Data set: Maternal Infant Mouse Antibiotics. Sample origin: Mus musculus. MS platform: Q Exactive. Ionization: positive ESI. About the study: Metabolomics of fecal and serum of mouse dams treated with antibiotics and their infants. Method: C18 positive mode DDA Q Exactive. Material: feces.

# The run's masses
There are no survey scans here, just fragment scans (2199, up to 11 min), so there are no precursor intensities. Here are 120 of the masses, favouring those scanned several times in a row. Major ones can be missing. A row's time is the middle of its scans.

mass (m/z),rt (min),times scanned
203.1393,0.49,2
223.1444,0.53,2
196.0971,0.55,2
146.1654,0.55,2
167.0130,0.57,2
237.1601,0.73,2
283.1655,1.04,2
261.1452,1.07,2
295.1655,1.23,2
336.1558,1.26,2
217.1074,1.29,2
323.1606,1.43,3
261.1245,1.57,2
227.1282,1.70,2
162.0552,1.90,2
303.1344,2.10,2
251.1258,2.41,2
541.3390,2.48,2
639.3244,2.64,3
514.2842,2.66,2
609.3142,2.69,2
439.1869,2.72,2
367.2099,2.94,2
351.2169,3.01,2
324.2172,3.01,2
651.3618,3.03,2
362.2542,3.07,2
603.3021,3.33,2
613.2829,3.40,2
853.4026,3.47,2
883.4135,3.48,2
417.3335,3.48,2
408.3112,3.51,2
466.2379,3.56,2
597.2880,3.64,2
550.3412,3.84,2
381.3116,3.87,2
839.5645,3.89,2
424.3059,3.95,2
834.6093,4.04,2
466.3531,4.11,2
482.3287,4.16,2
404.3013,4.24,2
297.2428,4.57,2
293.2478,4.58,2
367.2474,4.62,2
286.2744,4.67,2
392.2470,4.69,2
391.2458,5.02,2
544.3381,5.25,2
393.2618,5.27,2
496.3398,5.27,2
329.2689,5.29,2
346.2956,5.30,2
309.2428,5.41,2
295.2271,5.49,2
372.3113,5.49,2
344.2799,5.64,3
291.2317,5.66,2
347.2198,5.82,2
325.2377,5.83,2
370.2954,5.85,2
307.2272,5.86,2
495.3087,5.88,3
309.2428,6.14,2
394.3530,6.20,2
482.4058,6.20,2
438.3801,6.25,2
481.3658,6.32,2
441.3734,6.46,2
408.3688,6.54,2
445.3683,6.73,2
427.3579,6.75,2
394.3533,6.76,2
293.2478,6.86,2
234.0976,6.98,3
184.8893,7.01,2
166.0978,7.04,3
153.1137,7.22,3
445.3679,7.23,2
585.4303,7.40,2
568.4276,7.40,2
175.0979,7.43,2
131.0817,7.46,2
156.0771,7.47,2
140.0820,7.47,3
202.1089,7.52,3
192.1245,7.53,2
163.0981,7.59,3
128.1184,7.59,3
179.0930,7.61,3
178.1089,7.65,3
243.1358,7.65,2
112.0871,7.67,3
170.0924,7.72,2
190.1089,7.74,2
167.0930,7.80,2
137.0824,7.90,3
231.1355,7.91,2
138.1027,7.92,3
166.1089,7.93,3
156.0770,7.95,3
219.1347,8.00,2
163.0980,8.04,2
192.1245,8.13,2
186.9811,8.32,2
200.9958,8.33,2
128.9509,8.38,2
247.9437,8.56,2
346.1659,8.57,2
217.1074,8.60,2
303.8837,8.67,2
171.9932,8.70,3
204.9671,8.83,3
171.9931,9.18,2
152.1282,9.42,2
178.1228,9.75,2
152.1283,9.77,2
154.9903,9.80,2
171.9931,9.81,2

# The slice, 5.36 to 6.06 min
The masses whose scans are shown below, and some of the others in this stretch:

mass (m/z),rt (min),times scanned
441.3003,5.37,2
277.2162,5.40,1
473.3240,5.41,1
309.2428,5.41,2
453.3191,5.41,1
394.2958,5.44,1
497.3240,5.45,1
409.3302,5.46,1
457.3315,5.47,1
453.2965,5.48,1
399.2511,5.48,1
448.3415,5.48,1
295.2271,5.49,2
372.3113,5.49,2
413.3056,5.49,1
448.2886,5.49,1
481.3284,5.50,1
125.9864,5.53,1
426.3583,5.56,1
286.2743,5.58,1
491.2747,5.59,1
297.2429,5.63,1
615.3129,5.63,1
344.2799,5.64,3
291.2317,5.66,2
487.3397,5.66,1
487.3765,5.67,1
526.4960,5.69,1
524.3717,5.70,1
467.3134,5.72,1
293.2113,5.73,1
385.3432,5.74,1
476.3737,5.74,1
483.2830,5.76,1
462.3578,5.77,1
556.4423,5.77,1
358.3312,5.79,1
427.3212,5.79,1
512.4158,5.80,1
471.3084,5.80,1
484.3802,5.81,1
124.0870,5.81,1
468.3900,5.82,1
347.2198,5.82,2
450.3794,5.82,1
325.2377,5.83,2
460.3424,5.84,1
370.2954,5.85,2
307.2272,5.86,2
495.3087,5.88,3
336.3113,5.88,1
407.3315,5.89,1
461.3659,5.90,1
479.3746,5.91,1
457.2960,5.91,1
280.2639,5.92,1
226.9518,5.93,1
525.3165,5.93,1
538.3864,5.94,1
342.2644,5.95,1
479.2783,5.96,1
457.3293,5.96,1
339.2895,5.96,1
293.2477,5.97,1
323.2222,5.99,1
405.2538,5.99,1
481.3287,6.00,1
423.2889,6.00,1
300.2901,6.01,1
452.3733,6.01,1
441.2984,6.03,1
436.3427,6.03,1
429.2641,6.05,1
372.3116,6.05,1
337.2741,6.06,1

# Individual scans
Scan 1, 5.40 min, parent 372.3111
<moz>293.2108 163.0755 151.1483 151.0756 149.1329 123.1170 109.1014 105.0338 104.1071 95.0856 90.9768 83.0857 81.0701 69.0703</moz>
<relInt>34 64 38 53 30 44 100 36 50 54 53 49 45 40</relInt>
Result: Best ion formula, uncertain: C21H42NO4+.
Assigned peaks:
- m/z 69.0703 C5H9+
- m/z 81.0701 C6H9+
- m/z 83.0857 C6H11+
- m/z 95.0856 C7H11+
- m/z 105.0338 C7H5O+
- m/z 109.1014 C8H13+
- m/z 123.1170 C9H15+
- m/z 149.1329 C11H17+
- m/z 151.0756 C9H11O2+
- m/z 151.1483 C11H19+
- m/z 163.0755 C10H11O2+

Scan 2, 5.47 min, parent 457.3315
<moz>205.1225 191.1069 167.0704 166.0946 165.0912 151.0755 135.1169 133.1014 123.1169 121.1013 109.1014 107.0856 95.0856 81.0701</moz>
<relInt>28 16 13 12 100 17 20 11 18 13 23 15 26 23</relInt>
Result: The ion is C29H45O4+.
Assigned peaks:
- m/z 81.0701 C6H9+
- m/z 95.0856 C7H11+
- m/z 107.0856 C8H11+
- m/z 109.1014 C8H13+
- m/z 123.1169 C9H15+
- m/z 133.1014 C10H13+
- m/z 135.1169 C10H15+
- m/z 151.0755 C9H11O2+
- m/z 165.0912 C10H13O2+
- m/z 167.0704 C9H11O3+
- m/z 191.1069 C12H15O2+
- m/z 205.1225 C13H17O2+

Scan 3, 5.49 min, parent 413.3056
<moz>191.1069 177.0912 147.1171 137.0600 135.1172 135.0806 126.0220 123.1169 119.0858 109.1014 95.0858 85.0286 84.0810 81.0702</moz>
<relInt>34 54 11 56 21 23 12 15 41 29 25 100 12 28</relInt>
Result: Formula only (level 4): ion C27H41O3+; adduct uncertain.
Assigned peaks:
- m/z 81.0702 C6H9+
- m/z 85.0286 C4H5O2+
- m/z 95.0858 C7H11+
- m/z 109.1014 C8H13+
- m/z 119.0858 C9H11+
- m/z 123.1169 C9H15+
- m/z 135.0806 C9H11O+
- m/z 135.1172 C10H15+
- m/z 137.0600 C8H9O2+
- m/z 147.1171 C11H15+
- m/z 177.0912 C11H13O2+
- m/z 191.1069 C12H15O2+

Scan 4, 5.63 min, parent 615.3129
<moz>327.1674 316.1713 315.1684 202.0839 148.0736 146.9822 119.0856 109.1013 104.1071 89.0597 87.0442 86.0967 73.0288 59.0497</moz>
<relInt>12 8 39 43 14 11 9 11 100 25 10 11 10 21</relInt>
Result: Candidate ion formulas, none certain: C29H47N2O12+, score 0.30. Low-mass fragments fit 119.0856 C9H11+, 109.1013 C8H13+, 104.1071 C5H14NO+, 89.0597 C4H9O2+, 87.0442 C4H7O2+, 86.0967 C5H12N+, 73.0288 C3H5O2+, 59.0497 C3H7O+.

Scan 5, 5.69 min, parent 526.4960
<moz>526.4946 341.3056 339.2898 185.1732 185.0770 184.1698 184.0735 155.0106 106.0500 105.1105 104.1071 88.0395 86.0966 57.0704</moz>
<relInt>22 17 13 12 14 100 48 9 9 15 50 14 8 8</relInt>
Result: Low-mass fragments fit 106.0500 C3H8NO3+, 104.1071 C5H14NO+, 88.0395 C3H6NO2+, 86.0966 C5H12N+, 57.0704 C4H9+.

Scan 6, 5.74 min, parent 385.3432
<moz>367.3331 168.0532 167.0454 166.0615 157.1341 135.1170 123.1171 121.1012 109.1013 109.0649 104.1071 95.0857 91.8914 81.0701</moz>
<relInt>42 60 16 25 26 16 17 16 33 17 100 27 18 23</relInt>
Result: Best ion formula, uncertain: C22H45N2O3+.
Assigned peaks:
- m/z 81.0701 C6H9+
- m/z 95.0857 C7H11+
- m/z 104.1071 C5H14NO+
- m/z 109.0649 C7H9O+
- m/z 109.1013 C8H13+
- m/z 123.1171 C9H15+
- m/z 135.1170 C10H15+
- m/z 157.1341 C8H17N2O+
- m/z 367.3331 C22H43N2O2+

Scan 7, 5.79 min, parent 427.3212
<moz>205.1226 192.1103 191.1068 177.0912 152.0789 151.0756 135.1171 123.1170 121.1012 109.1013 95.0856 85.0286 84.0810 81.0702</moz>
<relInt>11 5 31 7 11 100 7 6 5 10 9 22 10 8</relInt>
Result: Low-mass fragments fit 151.0756 C9H11O2+, 135.1171 C10H15+, 123.1170 C9H15+, 109.1013 C8H13+, 95.0856 C7H11+, 85.0286 C4H5O2+, 84.0810 C5H10N+, 81.0702 C6H9+.

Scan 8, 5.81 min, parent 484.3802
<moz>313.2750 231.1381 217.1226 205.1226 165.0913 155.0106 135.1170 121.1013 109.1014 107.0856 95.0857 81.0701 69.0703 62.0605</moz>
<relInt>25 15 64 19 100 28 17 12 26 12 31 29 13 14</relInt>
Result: Best ion formula, uncertain: C31H50NO3+.
Assigned peaks:
- m/z 62.0605 C2H8NO+
- m/z 69.0703 C5H9+
- m/z 81.0701 C6H9+
- m/z 95.0857 C7H11+
- m/z 107.0856 C8H11+
- m/z 109.1014 C8H13+
- m/z 135.1170 C10H15+
- m/z 165.0913 C10H13O2+
- m/z 205.1226 C13H17O2+
- m/z 217.1226 C14H17O2+
- m/z 231.1381 C15H19O2+
- m/z 313.2750 C19H37O3+

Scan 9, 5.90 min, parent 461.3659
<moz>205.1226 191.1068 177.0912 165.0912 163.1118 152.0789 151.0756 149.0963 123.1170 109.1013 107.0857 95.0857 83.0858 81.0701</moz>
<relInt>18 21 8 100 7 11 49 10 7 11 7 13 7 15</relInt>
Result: Candidate ion formulas, none certain: C26H53O4S+, score 0.27. Low-mass fragments fit 163.1118 C11H15O+, 151.0756 C9H11O2+, 149.0963 C10H13O+, 123.1170 C9H15+, 109.1013 C8H13+, 107.0857 C8H11+, 95.0857 C7H11+, 83.0858 C6H11+, 81.0701 C6H9+.

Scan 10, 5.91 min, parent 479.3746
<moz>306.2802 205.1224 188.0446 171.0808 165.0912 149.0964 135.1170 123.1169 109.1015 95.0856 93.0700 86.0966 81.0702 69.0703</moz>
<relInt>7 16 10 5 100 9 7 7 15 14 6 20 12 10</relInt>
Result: Low-mass fragments fit 149.0964 C10H13O+, 135.1170 C10H15+, 123.1169 C9H15+, 109.1015 C8H13+, 95.0856 C7H11+, 93.0700 C7H9+, 86.0966 C5H12N+, 81.0702 C6H9+, 69.0703 C5H9+.

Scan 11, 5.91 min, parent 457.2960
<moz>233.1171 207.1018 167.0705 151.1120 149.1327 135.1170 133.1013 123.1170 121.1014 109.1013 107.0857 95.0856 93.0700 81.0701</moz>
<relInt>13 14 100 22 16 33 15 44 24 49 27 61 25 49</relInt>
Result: Best ion formula, uncertain: C28H41O5+.
Assigned peaks:
- m/z 81.0701 C6H9+
- m/z 93.0700 C7H9+
- m/z 95.0856 C7H11+
- m/z 107.0857 C8H11+
- m/z 109.1013 C8H13+
- m/z 123.1170 C9H15+
- m/z 133.1013 C10H13+
- m/z 135.1170 C10H15+
- m/z 149.1327 C11H17+
- m/z 151.1120 C10H15O+
- m/z 167.0705 C9H11O3+
- m/z 207.1018 C12H15O3+
- m/z 233.1171 C14H17O3+

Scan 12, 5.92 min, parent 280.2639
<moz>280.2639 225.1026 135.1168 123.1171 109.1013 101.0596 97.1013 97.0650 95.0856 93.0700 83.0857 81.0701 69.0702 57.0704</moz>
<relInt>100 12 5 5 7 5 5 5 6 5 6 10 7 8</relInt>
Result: Best ion formula, uncertain: C18H34NO+.
Assigned peaks:
- m/z 57.0704 C4H9+
- m/z 69.0702 C5H9+
- m/z 81.0701 C6H9+
- m/z 83.0857 C6H11+
- m/z 93.0700 C7H9+
- m/z 95.0856 C7H11+
- m/z 97.0650 C6H9O+
- m/z 97.1013 C7H13+
- m/z 109.1013 C8H13+
- m/z 123.1171 C9H15+
- m/z 135.1168 C10H15+
- m/z 280.2639 C18H34NO+ precursor

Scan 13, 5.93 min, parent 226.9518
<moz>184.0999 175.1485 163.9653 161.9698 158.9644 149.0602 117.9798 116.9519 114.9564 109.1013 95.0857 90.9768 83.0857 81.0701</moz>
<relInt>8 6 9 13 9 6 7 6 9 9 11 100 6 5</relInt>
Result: Reads as salt cluster ion. This scan alone may not settle the call.

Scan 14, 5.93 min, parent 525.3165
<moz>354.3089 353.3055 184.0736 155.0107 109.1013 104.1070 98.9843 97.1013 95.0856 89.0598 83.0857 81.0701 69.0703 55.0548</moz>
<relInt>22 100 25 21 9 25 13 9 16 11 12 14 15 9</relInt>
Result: Low-mass fragments fit 109.1013 C8H13+, 104.1070 C5H14NO+, 97.1013 C7H13+, 95.0856 C7H11+, 89.0598 C4H9O2+, 83.0857 C6H11+, 81.0701 C6H9+, 69.0703 C5H9+, 55.0548 C4H7+.

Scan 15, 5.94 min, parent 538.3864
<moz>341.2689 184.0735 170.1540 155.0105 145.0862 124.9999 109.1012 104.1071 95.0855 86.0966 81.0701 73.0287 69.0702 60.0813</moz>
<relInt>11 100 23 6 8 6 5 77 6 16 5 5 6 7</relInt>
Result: Lipid: LPC 19:0 (C27H56NO7P, [M+H]+).
Assigned peaks:
- m/z 60.0813 C3H10N+
- m/z 69.0702 C5H9+
- m/z 73.0287 C3H5O2+
- m/z 81.0701 C6H9+
- m/z 86.0966 C5H12N+
- m/z 95.0855 C7H11+
- m/z 104.1071 C5H14NO+
- m/z 109.1012 C8H13+
- m/z 124.9999 C2H6O4P+
- m/z 145.0862 C7H13O3+
- m/z 155.0105 C3H8O5P+
- m/z 170.1540 C10H20NO+
- m/z 184.0735 C5H15NO4P+
- m/z 341.2689 C20H37O4+

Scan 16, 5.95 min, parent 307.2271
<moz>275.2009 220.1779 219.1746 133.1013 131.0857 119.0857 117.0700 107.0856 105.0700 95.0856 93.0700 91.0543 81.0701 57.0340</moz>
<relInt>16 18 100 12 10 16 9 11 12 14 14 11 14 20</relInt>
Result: The ion is C19H31O3+.
Assigned peaks:
- m/z 57.0340 C3H5O+
- m/z 81.0701 C6H9+
- m/z 91.0543 C7H7+
- m/z 93.0700 C7H9+
- m/z 95.0856 C7H11+
- m/z 105.0700 C8H9+
- m/z 107.0856 C8H11+
- m/z 117.0700 C9H9+
- m/z 119.0857 C9H11+
- m/z 131.0857 C10H11+
- m/z 133.1013 C10H13+
- m/z 219.1746 C15H23O+
- m/z 275.2009 C18H27O2+

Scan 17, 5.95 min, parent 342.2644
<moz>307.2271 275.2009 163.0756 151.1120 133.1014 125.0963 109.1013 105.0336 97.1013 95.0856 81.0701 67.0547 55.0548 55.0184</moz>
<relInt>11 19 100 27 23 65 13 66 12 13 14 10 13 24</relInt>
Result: The ion is C19H36NO4+.
Assigned peaks:
- m/z 55.0184 C3H3O+
- m/z 55.0548 C4H7+
- m/z 67.0547 C5H7+
- m/z 81.0701 C6H9+
- m/z 95.0856 C7H11+
- m/z 97.1013 C7H13+
- m/z 105.0336 C7H5O+
- m/z 109.1013 C8H13+
- m/z 125.0963 C8H13O+
- m/z 133.1014 C10H13+
- m/z 151.1120 C10H15O+
- m/z 163.0756 C10H11O2+
- m/z 275.2009 C18H27O2+
- m/z 307.2271 C19H31O3+

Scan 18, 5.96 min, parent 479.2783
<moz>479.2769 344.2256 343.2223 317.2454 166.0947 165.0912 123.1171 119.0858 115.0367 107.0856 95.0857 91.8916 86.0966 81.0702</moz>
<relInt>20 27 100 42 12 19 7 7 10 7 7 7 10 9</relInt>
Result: Low-mass fragments fit 165.0912 C10H13O2+, 123.1171 C9H15+, 119.0858 C9H11+, 107.0856 C8H11+, 95.0857 C7H11+, 86.0966 C5H12N+, 81.0702 C6H9+.

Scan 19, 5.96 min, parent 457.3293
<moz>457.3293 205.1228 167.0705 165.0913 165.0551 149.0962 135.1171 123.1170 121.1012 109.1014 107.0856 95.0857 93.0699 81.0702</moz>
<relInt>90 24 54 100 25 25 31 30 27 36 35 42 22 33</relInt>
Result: Candidate ion formulas, none certain: C27H46NaO4+, score 0.15. Low-mass fragments fit 165.0913 C10H13O2+, 149.0962 C10H13O+, 135.1171 C10H15+, 123.1170 C9H15+, 109.1014 C8H13+, 107.0856 C8H11+, 95.0857 C7H11+, 93.0699 C7H9+, 81.0702 C6H9+.

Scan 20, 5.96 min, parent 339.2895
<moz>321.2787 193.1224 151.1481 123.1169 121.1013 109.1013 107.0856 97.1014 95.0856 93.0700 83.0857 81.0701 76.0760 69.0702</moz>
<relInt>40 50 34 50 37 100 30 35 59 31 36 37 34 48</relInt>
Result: C21H39O3+; most likely C21H38O3 as [M+H]+. No structure assigned.
Assigned peaks:
- m/z 69.0702 C5H9+
- m/z 81.0701 C6H9+
- m/z 83.0857 C6H11+
- m/z 93.0700 C7H9+
- m/z 95.0856 C7H11+
- m/z 97.1014 C7H13+
- m/z 107.0856 C8H11+
- m/z 109.1013 C8H13+
- m/z 123.1169 C9H15+
- m/z 151.1481 C11H19+
- m/z 321.2787 C21H37O2+

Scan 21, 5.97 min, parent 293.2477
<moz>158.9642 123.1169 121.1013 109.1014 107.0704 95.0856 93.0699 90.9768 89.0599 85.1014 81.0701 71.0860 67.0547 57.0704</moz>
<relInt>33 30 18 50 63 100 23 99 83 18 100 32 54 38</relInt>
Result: The ion is C19H33O2+.
Assigned peaks:
- m/z 57.0704 C4H9+
- m/z 67.0547 C5H7+
- m/z 71.0860 C5H11+
- m/z 81.0701 C6H9+
- m/z 85.1014 C6H13+
- m/z 93.0699 C7H9+
- m/z 95.0856 C7H11+
- m/z 109.1014 C8H13+
- m/z 123.1169 C9H15+

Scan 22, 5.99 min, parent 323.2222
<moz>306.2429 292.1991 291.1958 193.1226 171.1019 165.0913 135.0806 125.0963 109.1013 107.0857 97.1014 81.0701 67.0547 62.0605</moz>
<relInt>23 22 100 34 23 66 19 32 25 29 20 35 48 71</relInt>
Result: Tentatively the lipid FA 18:4;O2 methyl ester (C19H30O4, [M+H]+).
Assigned peaks:
- m/z 67.0547 C5H7+
- m/z 81.0701 C6H9+
- m/z 97.1014 C7H13+
- m/z 107.0857 C8H11+
- m/z 109.1013 C8H13+
- m/z 125.0963 C8H13O+
- m/z 135.0806 C9H11O+
- m/z 165.0913 C10H13O2+
- m/z 171.1019 C9H15O3+
- m/z 193.1226 C12H17O2+
- m/z 291.1958 C18H27O3+

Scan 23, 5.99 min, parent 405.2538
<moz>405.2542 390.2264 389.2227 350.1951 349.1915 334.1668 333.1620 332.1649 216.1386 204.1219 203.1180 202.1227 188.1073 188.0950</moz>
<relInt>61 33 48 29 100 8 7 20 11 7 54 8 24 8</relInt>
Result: Best ion formula, uncertain: C26H33N2O2+.
Assigned peaks:
- m/z 188.1073 C12H14NO+
- m/z 202.1227 C13H16NO+
- m/z 203.1180 C12H15N2O+
- m/z 216.1386 C14H18NO+
- m/z 332.1649 C22H22NO2+
- m/z 349.1915 C22H25N2O2+
- m/z 389.2227 C25H29N2O2+
- m/z 405.2542 C26H33N2O2+ precursor
Structure candidates for C26H32N2O2 [M+H]+, most likely first:
- CCOc1ccc2c(c1)C(C)=CC(C)(C)N2c1cc(O)cc2c1NC(C)(C)C=C2C: 17%
- none of these: 83%

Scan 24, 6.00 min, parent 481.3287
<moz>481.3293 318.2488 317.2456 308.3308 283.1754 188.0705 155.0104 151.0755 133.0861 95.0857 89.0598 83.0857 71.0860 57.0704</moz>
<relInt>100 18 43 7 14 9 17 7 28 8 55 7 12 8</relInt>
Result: C29H46NaO4+; most likely C29H46O4 as [M+Na]+. No structure assigned. This scan alone may not settle the call.
Assigned peaks:
- m/z 57.0704 C4H9+
- m/z 71.0860 C5H11+
- m/z 83.0857 C6H11+
- m/z 95.0857 C7H11+
- m/z 151.0755 C9H11O2+
- m/z 317.2456 C19H34NaO2+
- m/z 481.3293 C29H46NaO4+ precursor

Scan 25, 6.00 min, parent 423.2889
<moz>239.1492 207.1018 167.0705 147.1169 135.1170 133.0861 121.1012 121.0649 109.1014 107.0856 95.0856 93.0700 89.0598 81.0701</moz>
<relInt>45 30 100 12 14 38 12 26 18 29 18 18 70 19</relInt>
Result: Best ion formula, uncertain: C28H39O3+.
Assigned peaks:
- m/z 81.0701 C6H9+
- m/z 93.0700 C7H9+
- m/z 95.0856 C7H11+
- m/z 107.0856 C8H11+
- m/z 109.1014 C8H13+
- m/z 121.0649 C8H9O+
- m/z 135.1170 C10H15+
- m/z 147.1169 C11H15+
- m/z 167.0705 C9H11O3+
- m/z 207.1018 C12H15O3+

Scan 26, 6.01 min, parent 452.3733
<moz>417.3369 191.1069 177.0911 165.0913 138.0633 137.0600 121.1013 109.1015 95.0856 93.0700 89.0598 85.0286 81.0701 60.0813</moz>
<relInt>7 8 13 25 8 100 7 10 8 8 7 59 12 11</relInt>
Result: C27H50NO4+; most likely C27H46O4 as [M+NH4]+. No structure assigned.
Assigned peaks:
- m/z 81.0701 C6H9+
- m/z 85.0286 C4H5O2+
- m/z 93.0700 C7H9+
- m/z 95.0856 C7H11+
- m/z 109.1015 C8H13+
- m/z 137.0600 C8H9O2+
- m/z 165.0913 C10H13O2+
- m/z 177.0911 C11H13O2+
- m/z 191.1069 C12H15O2+
- m/z 417.3369 C27H45O3+

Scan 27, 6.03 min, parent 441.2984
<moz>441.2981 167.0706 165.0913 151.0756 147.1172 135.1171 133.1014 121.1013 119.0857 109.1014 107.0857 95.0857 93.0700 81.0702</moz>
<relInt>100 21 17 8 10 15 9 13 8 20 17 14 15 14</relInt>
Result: The ion is C28H41O4+.
Assigned peaks:
- m/z 81.0702 C6H9+
- m/z 93.0700 C7H9+
- m/z 95.0857 C7H11+
- m/z 107.0857 C8H11+
- m/z 109.1014 C8H13+
- m/z 119.0857 C9H11+
- m/z 133.1014 C10H13+
- m/z 135.1171 C10H15+
- m/z 147.1172 C11H15+
- m/z 151.0756 C9H11O2+
- m/z 165.0913 C10H13O2+
- m/z 167.0706 C9H11O3+
- m/z 441.2981 C28H41O4+ precursor

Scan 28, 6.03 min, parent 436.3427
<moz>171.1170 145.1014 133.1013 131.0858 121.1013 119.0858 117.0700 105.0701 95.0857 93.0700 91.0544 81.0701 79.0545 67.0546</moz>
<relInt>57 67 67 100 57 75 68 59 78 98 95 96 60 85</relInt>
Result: Tentatively the lipid MG 23:5 (C26H42O4, [M+NH4]+).
Assigned peaks:
- m/z 67.0546 C5H7+
- m/z 79.0545 C6H7+
- m/z 81.0701 C6H9+
- m/z 91.0544 C7H7+
- m/z 93.0700 C7H9+
- m/z 95.0857 C7H11+
- m/z 105.0701 C8H9+
- m/z 117.0700 C9H9+
- m/z 119.0858 C9H11+
- m/z 131.0858 C10H11+
- m/z 133.1013 C10H13+
- m/z 145.1014 C11H13+
- m/z 171.1170 C13H15+

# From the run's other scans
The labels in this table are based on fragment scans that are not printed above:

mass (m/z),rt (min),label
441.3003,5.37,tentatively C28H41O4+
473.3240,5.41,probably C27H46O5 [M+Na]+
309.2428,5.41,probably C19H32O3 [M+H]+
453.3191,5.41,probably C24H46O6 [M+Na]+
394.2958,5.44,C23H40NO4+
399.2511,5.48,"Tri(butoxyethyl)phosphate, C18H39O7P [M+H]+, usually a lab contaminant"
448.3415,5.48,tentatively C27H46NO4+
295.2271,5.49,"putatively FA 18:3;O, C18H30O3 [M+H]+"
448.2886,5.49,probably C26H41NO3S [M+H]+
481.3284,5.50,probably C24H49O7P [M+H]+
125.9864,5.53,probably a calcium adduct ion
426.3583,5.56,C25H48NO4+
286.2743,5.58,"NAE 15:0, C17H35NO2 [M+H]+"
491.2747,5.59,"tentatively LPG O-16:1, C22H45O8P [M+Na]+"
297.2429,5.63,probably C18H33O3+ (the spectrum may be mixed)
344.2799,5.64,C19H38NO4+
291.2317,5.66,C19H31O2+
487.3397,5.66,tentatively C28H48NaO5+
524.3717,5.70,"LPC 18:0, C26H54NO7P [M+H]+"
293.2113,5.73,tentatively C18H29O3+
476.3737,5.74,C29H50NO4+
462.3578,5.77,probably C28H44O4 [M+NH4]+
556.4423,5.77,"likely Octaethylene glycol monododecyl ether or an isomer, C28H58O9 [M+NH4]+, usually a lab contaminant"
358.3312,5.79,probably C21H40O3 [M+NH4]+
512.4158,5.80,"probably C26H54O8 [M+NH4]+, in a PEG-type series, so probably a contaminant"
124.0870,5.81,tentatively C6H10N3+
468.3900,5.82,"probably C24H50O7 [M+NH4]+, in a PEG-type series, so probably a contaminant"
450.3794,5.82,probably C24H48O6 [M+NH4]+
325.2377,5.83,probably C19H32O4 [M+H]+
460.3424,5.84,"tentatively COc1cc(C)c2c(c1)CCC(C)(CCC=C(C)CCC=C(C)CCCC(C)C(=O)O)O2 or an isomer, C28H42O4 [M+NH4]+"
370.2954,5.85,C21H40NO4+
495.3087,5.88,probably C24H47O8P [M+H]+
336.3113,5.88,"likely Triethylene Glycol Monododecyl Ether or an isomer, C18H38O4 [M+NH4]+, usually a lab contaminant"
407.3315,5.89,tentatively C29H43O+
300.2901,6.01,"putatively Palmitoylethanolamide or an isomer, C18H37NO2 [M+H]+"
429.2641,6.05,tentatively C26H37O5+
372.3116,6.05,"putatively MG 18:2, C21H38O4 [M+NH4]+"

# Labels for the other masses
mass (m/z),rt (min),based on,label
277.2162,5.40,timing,probably [M+H-H2O]+ of the molecule that gives 295.2271 (putatively FA 18:3;O)
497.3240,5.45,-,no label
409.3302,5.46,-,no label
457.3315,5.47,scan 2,C29H45O4+
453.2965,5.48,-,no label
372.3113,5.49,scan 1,tentatively C21H42NO4+
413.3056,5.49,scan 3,C27H41O3+
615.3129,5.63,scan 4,no label
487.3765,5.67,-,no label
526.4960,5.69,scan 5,no label
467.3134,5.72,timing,probably [M+Na]+ of the molecule that gives 462.3578 (C28H44O4)
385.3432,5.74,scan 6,tentatively C22H45N2O3+
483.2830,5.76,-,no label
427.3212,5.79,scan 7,no label
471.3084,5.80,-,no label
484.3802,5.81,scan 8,tentatively C31H50NO3+
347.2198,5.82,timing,probably [M+Na]+ of the molecule that gives 325.2377 (C19H32O4)
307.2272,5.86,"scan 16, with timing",probably [M+H-H2O]+ of the molecule that gives 325.2377 (C19H32O4)
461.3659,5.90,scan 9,no label
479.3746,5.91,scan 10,no label
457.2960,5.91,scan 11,tentatively C28H41O5+
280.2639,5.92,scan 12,tentatively C18H34NO+
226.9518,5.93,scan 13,probably a salt cluster ion
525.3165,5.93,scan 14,no label
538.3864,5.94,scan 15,"LPC 19:0, C27H56NO7P [M+H]+"
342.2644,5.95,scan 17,C19H36NO4+
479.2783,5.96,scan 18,no label
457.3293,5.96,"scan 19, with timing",probably [M+Na]+ of the molecule that gives 452.3733 (C27H46O4)
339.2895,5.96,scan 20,probably C21H38O3 [M+H]+
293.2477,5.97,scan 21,C19H33O2+
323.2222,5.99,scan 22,"tentatively FA 18:4;O2 methyl ester, C19H30O4 [M+H]+"
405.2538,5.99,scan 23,tentatively C26H33N2O2+
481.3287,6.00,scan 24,probably C29H46O4 [M+Na]+
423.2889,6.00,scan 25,tentatively C28H39O3+
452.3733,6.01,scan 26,probably C27H46O4 [M+NH4]+
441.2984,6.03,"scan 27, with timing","C28H41O4+, though it may just be [M+Na]+ of the molecule that gives 436.3427 (tentatively MG 23:5)"
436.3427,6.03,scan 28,"tentatively MG 23:5, C26H42O4 [M+NH4]+"
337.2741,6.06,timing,probably [M+H-H2O]+ of the molecule that gives 372.3116 (putatively MG 18:2)

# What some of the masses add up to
- At 5.49 min, 2 masses probably come from one molecule, putatively FA 18:3;O (C18H30O3): 295.2271 [M+H]+ and 277.2162 [M+H-H2O]+.
- At 5.77 min, 2 masses probably come from one molecule, C28H44O4: 462.3578 [M+NH4]+ and 467.3134 [M+Na]+.
- At 5.83 min, 3 masses probably come from one molecule, C19H32O4: 325.2377 [M+H]+, 347.2198 [M+Na]+ and 307.2272 [M+H-H2O]+.
- At 6.01 min, 2 masses probably come from one molecule, C27H46O4: 452.3733 [M+NH4]+ and 457.3293 [M+Na]+.
- At 6.05 min, 2 masses probably come from one molecule, putatively MG 18:2 (C21H38O4): 372.3116 [M+NH4]+ and 337.2741 [M+H-H2O]+.